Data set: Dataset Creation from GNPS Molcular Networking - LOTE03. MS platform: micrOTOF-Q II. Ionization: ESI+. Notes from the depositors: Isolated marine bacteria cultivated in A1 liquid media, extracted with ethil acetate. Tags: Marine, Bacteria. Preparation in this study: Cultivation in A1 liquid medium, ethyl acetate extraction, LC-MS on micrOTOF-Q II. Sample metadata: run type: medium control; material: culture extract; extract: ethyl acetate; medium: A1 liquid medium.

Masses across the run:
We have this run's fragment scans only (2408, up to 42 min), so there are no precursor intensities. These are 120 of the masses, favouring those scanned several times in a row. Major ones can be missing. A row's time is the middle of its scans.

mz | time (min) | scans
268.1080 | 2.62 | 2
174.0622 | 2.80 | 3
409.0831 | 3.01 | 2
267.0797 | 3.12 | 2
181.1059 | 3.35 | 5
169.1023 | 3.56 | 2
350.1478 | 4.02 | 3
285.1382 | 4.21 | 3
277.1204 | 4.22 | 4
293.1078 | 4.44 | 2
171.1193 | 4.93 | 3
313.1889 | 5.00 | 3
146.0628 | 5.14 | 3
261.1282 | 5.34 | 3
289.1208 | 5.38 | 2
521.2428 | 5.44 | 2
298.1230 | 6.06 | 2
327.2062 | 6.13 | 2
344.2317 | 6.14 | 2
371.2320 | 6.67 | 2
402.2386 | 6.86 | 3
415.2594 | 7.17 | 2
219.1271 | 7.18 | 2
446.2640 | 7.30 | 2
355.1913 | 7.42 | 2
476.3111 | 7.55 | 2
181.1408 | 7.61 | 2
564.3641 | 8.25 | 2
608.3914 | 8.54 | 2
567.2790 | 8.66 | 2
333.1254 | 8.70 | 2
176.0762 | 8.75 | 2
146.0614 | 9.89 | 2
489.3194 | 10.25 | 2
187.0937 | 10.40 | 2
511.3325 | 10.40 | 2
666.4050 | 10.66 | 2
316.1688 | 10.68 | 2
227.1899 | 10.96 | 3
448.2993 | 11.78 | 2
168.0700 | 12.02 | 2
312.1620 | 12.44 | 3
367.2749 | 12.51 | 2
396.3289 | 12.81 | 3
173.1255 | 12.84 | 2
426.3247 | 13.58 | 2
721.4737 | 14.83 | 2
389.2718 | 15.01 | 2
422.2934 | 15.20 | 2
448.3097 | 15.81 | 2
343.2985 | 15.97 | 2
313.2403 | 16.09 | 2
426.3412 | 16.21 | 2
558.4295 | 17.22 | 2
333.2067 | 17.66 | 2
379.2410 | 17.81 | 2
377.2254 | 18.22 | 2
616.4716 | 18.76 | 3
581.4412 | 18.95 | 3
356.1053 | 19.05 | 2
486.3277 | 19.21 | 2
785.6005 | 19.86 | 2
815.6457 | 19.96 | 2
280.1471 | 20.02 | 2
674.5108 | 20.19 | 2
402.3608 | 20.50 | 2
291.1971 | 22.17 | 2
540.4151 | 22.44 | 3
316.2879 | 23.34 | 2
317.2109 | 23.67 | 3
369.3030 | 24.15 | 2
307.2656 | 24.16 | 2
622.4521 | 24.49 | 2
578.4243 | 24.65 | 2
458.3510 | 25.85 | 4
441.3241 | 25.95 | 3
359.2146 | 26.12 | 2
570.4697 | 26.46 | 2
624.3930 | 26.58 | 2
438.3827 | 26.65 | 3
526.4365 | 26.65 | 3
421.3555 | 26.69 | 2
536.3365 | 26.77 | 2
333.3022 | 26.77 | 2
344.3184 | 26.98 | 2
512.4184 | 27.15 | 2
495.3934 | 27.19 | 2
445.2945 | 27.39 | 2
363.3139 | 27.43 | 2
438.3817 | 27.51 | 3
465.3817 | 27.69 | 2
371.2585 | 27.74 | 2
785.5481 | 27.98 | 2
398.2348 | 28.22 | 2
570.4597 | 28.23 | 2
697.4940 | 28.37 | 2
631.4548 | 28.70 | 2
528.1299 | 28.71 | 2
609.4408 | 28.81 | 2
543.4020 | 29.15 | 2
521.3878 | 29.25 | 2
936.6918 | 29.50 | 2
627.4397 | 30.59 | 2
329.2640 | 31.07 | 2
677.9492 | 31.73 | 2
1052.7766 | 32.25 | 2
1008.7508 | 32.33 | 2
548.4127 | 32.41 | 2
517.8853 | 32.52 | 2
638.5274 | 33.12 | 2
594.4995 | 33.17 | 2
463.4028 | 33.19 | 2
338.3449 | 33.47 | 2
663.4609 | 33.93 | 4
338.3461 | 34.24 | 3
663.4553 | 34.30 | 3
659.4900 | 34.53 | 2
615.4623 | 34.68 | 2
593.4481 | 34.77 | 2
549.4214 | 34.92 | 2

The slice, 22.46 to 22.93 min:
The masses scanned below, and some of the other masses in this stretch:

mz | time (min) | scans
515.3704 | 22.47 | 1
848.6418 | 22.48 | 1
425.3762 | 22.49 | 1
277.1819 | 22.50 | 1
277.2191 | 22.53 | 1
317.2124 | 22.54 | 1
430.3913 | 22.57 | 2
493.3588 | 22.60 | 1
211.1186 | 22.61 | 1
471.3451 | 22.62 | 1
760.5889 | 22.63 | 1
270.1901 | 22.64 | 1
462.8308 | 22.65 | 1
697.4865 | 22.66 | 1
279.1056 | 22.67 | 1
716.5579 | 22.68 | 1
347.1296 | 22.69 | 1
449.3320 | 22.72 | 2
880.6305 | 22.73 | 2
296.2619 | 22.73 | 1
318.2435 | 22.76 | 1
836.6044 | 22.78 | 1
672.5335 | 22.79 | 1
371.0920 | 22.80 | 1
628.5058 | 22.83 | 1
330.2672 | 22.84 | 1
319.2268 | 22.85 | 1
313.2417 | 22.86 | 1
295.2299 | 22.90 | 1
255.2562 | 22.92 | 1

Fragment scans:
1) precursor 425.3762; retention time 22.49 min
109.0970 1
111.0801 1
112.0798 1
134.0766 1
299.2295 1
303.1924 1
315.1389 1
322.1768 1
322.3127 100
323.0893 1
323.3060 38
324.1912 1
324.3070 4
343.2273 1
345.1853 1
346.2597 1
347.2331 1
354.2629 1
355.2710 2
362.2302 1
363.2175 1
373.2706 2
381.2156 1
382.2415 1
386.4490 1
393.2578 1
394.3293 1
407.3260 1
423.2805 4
Formula candidates: C25H49N2O3+ 0.44.

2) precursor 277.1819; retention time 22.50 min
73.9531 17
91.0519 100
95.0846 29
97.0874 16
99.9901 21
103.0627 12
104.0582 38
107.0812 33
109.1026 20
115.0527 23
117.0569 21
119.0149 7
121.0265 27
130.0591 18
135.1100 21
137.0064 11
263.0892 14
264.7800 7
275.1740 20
Best ion formula, uncertain: C17H25O3+. This spectrum alone may not be enough to confirm it. Some main peaks are unassigned, so the spectrum may be mixed.

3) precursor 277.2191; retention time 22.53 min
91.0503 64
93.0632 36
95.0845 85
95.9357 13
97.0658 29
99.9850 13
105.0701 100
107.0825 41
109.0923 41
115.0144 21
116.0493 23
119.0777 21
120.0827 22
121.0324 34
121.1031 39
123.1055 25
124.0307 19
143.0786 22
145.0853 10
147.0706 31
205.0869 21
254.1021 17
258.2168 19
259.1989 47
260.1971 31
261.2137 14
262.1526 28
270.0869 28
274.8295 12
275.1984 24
Fragments with one fitting formula: 97.0658 C6H9O+.

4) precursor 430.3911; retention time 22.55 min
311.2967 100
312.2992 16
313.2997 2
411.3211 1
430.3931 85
[M]+ of C25H52NO4; a weak lead is bis(2-hydroxyethyl)-methyl-(2-octadecanoyloxyethyl)azanium, CCCCCCCCCCCCCCCCCC(=O)OCC[N+](C)(CCO)CCO or something close to it. (p = 0.62).
Fragment ions:
311.2967 C20H39O2+ loss of C5H13NO2
430.3931 C25H52NO4+ precursor

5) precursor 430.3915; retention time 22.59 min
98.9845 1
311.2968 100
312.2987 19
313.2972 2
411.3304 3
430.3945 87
Formula candidates: C25H52NO4+ 0.33.

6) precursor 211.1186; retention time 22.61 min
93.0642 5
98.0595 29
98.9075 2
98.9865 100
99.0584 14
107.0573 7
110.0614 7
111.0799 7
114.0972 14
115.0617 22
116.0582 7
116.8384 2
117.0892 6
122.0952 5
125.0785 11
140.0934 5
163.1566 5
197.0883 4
Fragments with one fitting formula: 110.0614 C6H8NO+.

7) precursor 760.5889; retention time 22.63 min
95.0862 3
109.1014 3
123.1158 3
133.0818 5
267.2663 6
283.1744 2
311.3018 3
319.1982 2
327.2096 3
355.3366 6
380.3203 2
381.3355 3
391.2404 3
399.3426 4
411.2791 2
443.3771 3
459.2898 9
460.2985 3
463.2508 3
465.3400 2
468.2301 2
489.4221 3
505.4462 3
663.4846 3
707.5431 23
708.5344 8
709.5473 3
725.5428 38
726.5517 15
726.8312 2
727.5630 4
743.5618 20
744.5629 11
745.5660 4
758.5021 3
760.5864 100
Losses from the precursor: H2O + NH3 to 725.5428. Fragments with one fitting formula: 109.1014 C8H13+, 95.0862 C7H11+.

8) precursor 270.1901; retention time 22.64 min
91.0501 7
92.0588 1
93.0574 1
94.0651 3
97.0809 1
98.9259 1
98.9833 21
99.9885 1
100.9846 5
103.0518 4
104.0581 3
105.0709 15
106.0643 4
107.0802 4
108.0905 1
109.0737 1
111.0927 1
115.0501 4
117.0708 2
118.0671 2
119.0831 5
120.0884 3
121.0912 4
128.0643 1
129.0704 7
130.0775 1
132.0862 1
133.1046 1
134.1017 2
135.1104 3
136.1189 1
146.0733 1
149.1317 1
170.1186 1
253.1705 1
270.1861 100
Fragments with one fitting formula: 94.0651 C6H8N+.

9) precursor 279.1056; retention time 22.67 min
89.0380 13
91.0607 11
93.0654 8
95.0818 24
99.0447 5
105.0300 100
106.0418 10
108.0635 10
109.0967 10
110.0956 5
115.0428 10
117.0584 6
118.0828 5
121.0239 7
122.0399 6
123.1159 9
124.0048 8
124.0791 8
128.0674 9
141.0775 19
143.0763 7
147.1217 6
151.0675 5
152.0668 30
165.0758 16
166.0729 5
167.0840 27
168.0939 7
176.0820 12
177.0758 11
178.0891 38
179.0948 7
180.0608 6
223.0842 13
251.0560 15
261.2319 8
Fragments with one fitting formula: 99.0447 C5H7O2+.

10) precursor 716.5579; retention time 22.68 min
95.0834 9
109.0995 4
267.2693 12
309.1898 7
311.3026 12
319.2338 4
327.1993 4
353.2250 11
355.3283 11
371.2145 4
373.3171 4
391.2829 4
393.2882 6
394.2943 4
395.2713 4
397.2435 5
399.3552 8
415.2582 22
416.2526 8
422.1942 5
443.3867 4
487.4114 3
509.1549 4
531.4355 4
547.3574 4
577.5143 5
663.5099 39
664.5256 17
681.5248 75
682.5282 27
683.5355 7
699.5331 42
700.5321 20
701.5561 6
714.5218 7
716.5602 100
Formula candidates: C42H74N3O6+ 0.23.

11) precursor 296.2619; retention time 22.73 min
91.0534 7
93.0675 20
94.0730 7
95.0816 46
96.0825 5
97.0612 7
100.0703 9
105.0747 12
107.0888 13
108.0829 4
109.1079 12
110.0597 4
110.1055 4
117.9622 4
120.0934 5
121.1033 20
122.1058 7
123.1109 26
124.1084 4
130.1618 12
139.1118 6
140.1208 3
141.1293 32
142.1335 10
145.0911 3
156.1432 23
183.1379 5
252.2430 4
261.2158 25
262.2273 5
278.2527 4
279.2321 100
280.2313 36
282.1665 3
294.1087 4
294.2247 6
Composition C18H34NO2+; not identified further. Some main peaks are unassigned, so the spectrum may be mixed.

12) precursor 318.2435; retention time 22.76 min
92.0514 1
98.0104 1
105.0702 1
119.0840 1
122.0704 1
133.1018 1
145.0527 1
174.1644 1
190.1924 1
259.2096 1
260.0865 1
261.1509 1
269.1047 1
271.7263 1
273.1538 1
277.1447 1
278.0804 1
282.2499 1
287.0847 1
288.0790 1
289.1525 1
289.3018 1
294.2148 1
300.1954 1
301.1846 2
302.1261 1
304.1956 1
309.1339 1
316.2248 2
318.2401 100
Composition C18H33NNaO2+; not identified further. This ion alone may not settle the call.

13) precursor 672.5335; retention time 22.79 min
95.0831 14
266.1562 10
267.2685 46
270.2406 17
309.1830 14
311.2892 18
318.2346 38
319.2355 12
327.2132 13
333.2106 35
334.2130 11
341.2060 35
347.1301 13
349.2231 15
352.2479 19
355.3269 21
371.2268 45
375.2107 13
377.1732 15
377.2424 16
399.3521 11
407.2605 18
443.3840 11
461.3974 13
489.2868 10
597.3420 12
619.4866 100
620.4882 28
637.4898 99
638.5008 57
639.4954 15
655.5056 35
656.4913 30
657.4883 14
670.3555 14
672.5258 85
Losses from the precursor: NH3 to 655.5056, H2O + NH3 to 637.4898.

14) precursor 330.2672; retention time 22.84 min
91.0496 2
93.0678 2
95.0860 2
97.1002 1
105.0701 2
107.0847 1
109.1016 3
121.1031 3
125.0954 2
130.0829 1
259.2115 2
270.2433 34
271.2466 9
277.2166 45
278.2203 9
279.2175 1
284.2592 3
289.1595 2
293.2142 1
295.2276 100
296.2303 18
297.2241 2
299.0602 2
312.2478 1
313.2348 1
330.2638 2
Composition C18H36NO4+; not identified further. (p = 1.00).
Fragment ions:
270.2433 C16H32NO2+ loss of C2H4O2
277.2166 C18H29O2+ loss of 2 H2O + NH3
295.2276 C18H31O3+ loss of H2O + NH3
330.2638 C18H36NO4+ precursor

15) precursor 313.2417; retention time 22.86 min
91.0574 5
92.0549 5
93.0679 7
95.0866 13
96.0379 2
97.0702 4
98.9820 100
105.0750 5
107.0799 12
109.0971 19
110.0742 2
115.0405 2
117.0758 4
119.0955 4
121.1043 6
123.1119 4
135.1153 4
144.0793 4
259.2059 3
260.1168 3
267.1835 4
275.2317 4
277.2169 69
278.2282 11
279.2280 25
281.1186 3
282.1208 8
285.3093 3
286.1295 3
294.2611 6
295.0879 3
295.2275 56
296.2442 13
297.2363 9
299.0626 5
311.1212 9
Losses from the precursor: H2O to 295.2275, 2 H2O to 277.2169. Fragments with one fitting formula: 95.0866 C7H11+.

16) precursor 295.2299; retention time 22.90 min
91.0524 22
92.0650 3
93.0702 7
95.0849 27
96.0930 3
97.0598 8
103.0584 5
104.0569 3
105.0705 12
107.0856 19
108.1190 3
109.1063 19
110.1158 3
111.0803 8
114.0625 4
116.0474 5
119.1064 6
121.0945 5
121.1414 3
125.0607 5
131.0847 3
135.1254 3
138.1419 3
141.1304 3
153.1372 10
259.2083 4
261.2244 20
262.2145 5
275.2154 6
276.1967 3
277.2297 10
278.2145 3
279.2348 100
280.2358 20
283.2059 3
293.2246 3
Ion C18H31O3+, likely [M+H]+ of C18H30O3; structure open. Some main peaks are unassigned, so the spectrum may be mixed.

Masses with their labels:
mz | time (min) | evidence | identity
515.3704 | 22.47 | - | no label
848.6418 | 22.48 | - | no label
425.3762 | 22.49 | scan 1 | no label
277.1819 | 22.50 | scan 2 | tentatively C17H25O3+ (the spectrum may be mixed)
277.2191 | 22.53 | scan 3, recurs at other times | no label (perhaps background, or a peak's tail)
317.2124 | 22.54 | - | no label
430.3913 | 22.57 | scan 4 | tentatively bis(2-hydroxyethyl)-methyl-(2-octadecanoyloxyethyl)azanium or an isomer, C25H52NO4 [M]+, usually a lab contaminant
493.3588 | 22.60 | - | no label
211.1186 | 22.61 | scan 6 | no label
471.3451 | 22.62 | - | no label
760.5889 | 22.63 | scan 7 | no label
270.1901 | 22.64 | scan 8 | no label
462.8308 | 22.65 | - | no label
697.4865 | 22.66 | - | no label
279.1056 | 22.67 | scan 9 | no label
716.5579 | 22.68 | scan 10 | no label
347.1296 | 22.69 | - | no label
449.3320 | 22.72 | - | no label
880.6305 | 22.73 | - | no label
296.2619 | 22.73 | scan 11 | probably C18H34NO2+ (the spectrum may be mixed)
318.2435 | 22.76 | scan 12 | probably C18H33NNaO2+
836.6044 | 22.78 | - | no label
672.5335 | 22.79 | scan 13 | no label
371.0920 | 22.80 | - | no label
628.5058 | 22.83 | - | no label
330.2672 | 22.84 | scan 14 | C18H36NO4+
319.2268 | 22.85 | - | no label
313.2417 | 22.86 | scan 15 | no label
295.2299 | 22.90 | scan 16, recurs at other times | probably C18H30O3 [M+H]+ (the spectrum may be mixed) (perhaps background, or a peak's tail)
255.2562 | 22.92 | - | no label